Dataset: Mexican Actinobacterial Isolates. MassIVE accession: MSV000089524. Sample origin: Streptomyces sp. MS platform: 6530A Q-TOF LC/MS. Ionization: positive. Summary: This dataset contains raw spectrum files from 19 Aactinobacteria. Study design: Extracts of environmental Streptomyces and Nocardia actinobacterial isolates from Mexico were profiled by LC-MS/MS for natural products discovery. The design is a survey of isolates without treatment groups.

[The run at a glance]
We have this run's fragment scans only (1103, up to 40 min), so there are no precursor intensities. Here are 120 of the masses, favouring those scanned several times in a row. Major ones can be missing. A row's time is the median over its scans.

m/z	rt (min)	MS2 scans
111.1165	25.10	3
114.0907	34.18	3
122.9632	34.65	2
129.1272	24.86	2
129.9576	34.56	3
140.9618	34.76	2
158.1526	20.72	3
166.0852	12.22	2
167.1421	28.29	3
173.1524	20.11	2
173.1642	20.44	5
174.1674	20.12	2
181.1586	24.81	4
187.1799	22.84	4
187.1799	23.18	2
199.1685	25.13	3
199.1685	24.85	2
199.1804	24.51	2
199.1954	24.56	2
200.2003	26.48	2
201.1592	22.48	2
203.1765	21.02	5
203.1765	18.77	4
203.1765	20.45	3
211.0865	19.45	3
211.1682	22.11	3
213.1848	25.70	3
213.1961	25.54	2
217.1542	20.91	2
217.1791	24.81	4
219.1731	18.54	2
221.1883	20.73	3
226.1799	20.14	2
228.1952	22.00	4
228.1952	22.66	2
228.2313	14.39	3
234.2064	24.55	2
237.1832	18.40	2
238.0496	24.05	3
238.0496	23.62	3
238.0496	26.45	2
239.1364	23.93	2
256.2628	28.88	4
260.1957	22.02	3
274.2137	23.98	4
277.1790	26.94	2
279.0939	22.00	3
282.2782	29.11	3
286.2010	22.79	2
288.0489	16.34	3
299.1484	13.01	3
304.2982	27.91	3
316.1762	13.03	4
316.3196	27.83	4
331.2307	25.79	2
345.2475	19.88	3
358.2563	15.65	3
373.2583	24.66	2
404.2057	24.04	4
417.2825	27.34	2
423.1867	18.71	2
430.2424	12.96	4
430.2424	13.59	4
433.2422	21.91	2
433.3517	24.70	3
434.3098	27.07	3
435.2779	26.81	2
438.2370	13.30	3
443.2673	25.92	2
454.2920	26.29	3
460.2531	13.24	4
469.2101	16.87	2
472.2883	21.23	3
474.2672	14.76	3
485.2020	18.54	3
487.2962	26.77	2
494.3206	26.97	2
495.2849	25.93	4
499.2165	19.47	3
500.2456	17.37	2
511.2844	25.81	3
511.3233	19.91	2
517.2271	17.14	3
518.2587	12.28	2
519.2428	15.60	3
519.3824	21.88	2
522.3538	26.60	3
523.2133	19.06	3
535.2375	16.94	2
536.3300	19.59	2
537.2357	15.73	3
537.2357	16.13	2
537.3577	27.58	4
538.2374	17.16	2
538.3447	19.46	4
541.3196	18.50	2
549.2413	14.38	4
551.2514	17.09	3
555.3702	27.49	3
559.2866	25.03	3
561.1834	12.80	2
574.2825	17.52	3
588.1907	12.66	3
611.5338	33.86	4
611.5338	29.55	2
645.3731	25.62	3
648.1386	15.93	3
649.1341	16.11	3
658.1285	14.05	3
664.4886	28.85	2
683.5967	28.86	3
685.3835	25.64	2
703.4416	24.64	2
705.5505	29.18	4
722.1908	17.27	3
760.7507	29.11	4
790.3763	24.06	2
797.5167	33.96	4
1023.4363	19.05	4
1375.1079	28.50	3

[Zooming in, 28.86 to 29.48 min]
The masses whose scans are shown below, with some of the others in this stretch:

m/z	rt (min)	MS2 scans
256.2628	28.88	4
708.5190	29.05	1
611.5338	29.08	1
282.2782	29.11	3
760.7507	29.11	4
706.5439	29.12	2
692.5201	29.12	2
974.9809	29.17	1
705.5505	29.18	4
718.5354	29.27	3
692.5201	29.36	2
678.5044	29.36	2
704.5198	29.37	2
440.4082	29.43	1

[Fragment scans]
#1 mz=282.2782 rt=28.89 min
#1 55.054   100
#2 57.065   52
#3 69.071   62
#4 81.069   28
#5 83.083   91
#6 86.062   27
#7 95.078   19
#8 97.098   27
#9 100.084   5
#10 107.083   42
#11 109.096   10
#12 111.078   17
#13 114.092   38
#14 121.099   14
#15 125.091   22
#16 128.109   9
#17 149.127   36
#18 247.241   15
C18H36NO+; most likely C18H35NO as [M+H]+. No structure assigned. Some main peaks are unassigned, so the spectrum may be mixed.

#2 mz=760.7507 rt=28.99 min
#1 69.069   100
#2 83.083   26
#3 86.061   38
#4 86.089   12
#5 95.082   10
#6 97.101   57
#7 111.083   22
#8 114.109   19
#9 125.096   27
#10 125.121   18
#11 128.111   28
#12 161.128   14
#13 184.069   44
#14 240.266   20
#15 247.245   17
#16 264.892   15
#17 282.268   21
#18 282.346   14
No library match. Formula: undetermined. Small ions: 97.101 C7H13+, 86.061 C4H8NO+, 69.069 C5H9+.

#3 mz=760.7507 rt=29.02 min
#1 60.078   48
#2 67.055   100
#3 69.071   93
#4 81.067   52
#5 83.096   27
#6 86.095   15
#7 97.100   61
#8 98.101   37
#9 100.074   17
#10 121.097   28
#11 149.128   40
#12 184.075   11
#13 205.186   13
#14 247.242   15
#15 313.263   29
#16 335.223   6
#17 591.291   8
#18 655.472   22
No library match. Formula: undetermined. Small ions: 97.100 C7H13+, 86.095 C5H12N+, 69.071 C5H9+, 67.055 C5H7+.

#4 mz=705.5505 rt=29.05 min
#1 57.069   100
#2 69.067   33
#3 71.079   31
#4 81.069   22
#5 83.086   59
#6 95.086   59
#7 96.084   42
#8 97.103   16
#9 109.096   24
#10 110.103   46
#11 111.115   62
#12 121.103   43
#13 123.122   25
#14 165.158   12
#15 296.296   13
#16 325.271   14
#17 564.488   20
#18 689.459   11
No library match. Formula: undetermined. Small ions: 121.103 C9H13+, 111.115 C8H15+, 83.086 C6H11+, 57.069 C4H9+.

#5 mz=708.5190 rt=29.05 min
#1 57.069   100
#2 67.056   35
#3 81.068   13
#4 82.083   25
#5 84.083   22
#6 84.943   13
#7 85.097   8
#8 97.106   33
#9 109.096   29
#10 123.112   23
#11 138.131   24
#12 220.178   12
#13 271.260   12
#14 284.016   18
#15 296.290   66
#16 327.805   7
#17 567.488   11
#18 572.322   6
Ion formula probably C37H75NO9P+. Some main peaks are unassigned, so the spectrum may be mixed.

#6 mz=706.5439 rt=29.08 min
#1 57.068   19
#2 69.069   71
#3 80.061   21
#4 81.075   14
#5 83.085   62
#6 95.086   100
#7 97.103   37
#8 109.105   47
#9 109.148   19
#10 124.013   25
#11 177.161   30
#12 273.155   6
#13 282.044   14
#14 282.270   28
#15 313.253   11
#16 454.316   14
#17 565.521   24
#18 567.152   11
Ion formula probably C38H77NO8P+. Class: Glycerophospholipids.
Annotated peaks: 565.521 = C36H69O4+ loss of C2H8NO4P; 313.253 = C22H33O+; 97.103 = C7H13+; 95.086 = C7H11+; 83.085 = C6H11+; 69.069 = C5H9+; 57.068 = C4H9+

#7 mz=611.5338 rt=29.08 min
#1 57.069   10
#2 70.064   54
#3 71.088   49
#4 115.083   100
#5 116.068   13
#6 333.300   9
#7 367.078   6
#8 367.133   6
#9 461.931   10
Composition C36H71N2O5+; not identified further. This scan alone may not settle the call.

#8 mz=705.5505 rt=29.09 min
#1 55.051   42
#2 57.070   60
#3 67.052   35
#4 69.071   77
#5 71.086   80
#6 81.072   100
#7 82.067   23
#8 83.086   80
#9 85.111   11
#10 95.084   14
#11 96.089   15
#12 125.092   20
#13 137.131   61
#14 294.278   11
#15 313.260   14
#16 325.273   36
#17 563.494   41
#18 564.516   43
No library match. Formula: undetermined. Small ions: 83.086 C6H11+, 71.086 C5H11+, 69.071 C5H9+, 57.070 C4H9+.

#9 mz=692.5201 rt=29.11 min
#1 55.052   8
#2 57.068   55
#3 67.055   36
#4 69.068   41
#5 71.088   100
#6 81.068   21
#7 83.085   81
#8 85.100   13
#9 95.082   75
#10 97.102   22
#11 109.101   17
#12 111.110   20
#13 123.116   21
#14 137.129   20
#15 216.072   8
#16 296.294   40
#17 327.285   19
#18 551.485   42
Composition C37H75NO8P+; not identified further. Class: Glycerophospholipids.
Annotated peaks: 551.485 = C31H68O5P+ loss of C6H7NO3; 327.285 = C20H39O3+; 296.294 = C19H38NO+; 123.116 = C9H15+; 109.101 = C8H13+; 97.102 = C7H13+; 85.100 = C6H13+; 83.085 = C6H11+; 81.068 = C6H9+; 67.055 = C5H7+; 57.068 = C4H9+

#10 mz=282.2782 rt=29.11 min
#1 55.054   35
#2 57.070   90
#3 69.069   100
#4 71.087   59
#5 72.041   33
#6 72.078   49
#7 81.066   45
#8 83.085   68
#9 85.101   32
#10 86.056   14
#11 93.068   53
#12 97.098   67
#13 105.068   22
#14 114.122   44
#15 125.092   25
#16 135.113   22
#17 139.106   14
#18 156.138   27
Composition C18H36NO+; not identified further.
Annotated peaks: 156.138 = C9H18NO+ loss of C9H18; 93.068 = C7H9+; 85.101 = C6H13+ loss of C12H23NO; 83.085 = C6H11+ loss of C12H25NO; 71.087 = C5H11+; 69.069 = C5H9+; 57.070 = C4H9+; 55.054 = C4H7+

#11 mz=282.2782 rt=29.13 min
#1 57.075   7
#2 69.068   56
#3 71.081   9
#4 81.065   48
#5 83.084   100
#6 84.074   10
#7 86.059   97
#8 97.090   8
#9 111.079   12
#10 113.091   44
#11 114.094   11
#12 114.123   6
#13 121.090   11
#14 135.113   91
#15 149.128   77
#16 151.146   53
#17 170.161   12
Ion formula probably C18H36NO+.
Annotated peaks: 151.146 = C11H19+ loss of C7H17NO; 111.079 = C7H11O+ loss of C11H25N; 86.059 = C4H8NO+ loss of C14H28; 83.084 = C6H11+ loss of C12H25NO; 69.068 = C5H9+

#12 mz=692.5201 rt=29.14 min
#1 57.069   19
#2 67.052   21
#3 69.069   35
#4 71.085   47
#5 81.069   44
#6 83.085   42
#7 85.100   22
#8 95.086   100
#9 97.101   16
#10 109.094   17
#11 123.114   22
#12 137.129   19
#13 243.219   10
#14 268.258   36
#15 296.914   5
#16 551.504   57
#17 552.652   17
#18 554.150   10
phosphatidylethanolamine; PE 32:0; C37H74NO8P; [M+H]+.
Annotated peaks: 551.504 = C35H67O4+ loss of C2H8NO4P; 97.101 = C7H13+; 95.086 = C7H11+; 85.100 = C6H13+; 83.085 = C6H11+; 81.069 = C6H9+; 71.085 = C5H11+; 69.069 = C5H9+; 57.069 = C4H9+

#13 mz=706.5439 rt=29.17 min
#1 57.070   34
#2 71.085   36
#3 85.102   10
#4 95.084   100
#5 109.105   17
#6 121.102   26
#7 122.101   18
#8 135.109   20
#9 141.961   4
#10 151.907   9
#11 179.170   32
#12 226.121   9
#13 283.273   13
Ion formula probably C38H77NO8P+. This scan alone may not settle the call.
Annotated peaks: 121.102 = C9H13+; 95.084 = C7H11+; 85.102 = C6H13+; 71.085 = C5H11+; 57.070 = C4H9+

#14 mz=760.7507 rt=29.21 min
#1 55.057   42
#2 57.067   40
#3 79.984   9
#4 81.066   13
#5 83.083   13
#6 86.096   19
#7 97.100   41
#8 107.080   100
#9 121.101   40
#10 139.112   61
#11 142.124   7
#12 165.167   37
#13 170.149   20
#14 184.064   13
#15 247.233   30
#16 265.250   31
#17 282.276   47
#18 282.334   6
Ion formula probably C50H98NO3+. Some main peaks are unassigned, so the spectrum may be mixed.

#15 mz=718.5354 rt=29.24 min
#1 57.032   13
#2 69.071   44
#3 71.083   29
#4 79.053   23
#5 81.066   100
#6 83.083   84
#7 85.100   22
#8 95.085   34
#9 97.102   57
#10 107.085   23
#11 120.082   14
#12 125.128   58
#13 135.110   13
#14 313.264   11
Composition C39H77NO8P+; not identified further. Some main peaks are unassigned, so the spectrum may be mixed.

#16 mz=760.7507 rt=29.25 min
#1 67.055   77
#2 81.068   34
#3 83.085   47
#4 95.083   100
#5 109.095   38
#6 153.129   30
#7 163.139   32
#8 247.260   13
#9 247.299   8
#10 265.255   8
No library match. Formula: undetermined. Small ions: 83.085 C6H11+, 67.055 C5H7+.

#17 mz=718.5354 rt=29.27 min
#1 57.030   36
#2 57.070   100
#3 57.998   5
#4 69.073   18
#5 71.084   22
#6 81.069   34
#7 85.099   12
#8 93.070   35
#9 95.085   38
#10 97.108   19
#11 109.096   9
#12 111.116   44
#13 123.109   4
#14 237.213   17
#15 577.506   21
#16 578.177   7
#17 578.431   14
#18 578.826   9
Composition C39H77NO8P+; not identified further. Class: Glycerophospholipids.
Annotated peaks: 111.116 = C8H15+; 95.085 = C7H11+; 93.070 = C7H9+; 81.069 = C6H9+; 71.084 = C5H11+; 57.070 = C4H9+

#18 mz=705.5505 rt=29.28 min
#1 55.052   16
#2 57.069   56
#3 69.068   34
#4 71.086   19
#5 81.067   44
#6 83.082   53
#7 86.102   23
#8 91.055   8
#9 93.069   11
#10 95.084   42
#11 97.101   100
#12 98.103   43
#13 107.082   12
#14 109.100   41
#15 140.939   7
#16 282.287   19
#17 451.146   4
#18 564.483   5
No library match. Formula: undetermined. Small ions: 97.101 C7H13+, 71.086 C5H11+, 69.068 C5H9+, 57.069 C4H9+.

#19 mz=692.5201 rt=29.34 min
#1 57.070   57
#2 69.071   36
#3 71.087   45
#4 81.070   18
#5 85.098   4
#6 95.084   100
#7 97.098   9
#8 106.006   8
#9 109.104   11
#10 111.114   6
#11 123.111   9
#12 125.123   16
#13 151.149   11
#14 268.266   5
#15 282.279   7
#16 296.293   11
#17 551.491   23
Likely the lipid PE 32:0 (C37H74NO8P, [M+H]+).
Annotated peaks: 296.293 = C19H38NO+; 282.279 = C18H36NO+; 268.266 = C17H34NO+; 151.149 = C11H19+; 95.084 = C7H11+; 81.070 = C6H9+; 71.087 = C5H11+; 69.071 = C5H9+; 57.070 = C4H9+

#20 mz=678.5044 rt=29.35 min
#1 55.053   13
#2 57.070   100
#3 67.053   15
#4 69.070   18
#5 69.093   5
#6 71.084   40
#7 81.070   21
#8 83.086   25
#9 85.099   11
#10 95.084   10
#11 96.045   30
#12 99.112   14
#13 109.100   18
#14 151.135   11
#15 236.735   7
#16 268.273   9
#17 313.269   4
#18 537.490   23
C36H73NO8P+; most likely C36H72NO8P as [M+H]+. No structure assigned. Class: Glycerophospholipids.
Annotated peaks: 537.490 = C34H65O4+ loss of C2H8NO4P; 109.100 = C8H13+; 96.045 = C5H6NO+; 95.084 = C7H11+; 83.086 = C6H11+; 81.070 = C6H9+; 71.084 = C5H11+; 69.070 = C5H9+; 67.053 = C5H7+; 57.070 = C4H9+; 55.053 = C4H7+

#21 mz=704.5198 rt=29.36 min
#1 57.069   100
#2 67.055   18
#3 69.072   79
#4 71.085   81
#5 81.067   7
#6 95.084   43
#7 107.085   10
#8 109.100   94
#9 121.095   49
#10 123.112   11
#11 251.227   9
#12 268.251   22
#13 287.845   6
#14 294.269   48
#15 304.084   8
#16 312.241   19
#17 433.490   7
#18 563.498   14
Lipid PE 33:1 (C38H74NO8P, [M+H]+); chains and positions are not fixed.
Annotated peaks: 109.100 = C8H13+; 107.085 = C8H11+; 95.084 = C7H11+; 71.085 = C5H11+; 67.055 = C5H7+; 57.069 = C4H9+

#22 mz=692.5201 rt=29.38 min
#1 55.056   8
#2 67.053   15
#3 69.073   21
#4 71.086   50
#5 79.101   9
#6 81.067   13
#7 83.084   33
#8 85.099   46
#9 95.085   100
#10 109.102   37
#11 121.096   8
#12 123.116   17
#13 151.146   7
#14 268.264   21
Composition C37H75NO8P+; not identified further. Class: Glycerophospholipids.
Annotated peaks: 268.264 = C17H34NO+; 123.116 = C9H15+; 109.102 = C8H13+; 95.085 = C7H11+; 85.099 = C6H13+; 83.084 = C6H11+; 71.086 = C5H11+; 67.053 = C5H7+; 55.056 = C4H7+

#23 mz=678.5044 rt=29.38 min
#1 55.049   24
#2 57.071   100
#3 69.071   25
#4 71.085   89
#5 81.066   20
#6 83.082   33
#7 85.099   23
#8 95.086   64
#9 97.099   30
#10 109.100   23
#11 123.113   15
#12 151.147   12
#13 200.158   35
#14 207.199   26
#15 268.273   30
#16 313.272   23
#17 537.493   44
Lipid: PE 31:0 (C36H72NO8P, [M+H]+). Only the total of carbons and double bonds is known.
Annotated peaks: 537.493 = C34H65O4+ loss of C2H8NO4P; 313.272 = C19H37O3+; 151.147 = C11H19+; 109.100 = C8H13+; 95.086 = C7H11+; 85.099 = C6H13+; 71.085 = C5H11+; 69.071 = C5H9+; 57.071 = C4H9+

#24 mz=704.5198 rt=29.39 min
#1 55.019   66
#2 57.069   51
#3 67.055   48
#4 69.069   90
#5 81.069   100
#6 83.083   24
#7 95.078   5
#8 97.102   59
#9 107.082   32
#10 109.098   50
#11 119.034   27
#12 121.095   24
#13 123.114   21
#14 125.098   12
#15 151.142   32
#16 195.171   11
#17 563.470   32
C38H75NO8P+; most likely C38H71O8P as [M+NH4]+. No structure assigned. Class: Glycerophospholipids.
Annotated peaks: 563.470 = C35H63O5+; 119.034 = C4H7O4+; 97.102 = C7H13+; 81.069 = C6H9+; 69.069 = C5H9+; 67.055 = C5H7+; 57.069 = C4H9+; 55.019 = C3H3O+

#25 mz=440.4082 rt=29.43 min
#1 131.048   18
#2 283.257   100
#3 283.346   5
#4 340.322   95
Ion formula probably C27H54NO3+. This scan alone may not settle the call.

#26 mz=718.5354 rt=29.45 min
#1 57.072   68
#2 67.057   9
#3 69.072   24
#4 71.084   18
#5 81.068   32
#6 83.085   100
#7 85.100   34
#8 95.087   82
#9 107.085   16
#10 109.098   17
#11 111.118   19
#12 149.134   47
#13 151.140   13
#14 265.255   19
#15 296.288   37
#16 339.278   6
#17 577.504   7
Composition C39H77NO8P+; not identified further. Class: Glycerophospholipids.
Annotated peaks: 265.255 = C18H33O+; 149.134 = C11H17+; 111.118 = C8H15+; 107.085 = C8H11+; 95.087 = C7H11+; 85.100 = C6H13+; 83.085 = C6H11+; 81.068 = C6H9+; 71.084 = C5H11+

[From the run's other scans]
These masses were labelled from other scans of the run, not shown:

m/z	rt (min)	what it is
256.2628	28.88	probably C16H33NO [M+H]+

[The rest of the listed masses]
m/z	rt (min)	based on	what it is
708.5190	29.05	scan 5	tentatively C37H75NO9P+ (the spectrum may be mixed)
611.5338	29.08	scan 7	probably C36H71N2O5+
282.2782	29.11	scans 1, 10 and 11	probably C18H35NO [M+H]+ (the spectrum may be mixed)
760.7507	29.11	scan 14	tentatively C50H98NO3+ (the spectrum may be mixed)
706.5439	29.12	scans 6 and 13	tentatively C38H77NO8P+
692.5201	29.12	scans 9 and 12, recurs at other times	PE 32:0, C37H74NO8P [M+H]+ (perhaps background, or a peak's tail)
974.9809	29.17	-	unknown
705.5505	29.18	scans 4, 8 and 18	unknown
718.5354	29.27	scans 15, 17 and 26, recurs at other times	probably C39H77NO8P+ (the spectrum may be mixed) (perhaps background, or a peak's tail)
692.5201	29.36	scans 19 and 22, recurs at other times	likely PE 32:0, C37H74NO8P [M+H]+ (perhaps background, or a peak's tail)
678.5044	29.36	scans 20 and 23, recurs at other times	PE 31:0, C36H72NO8P [M+H]+ (perhaps background, or a peak's tail)
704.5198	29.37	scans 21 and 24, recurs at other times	PE 33:1, C38H74NO8P [M+H]+ (perhaps background, or a peak's tail)
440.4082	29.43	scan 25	tentatively C27H54NO3+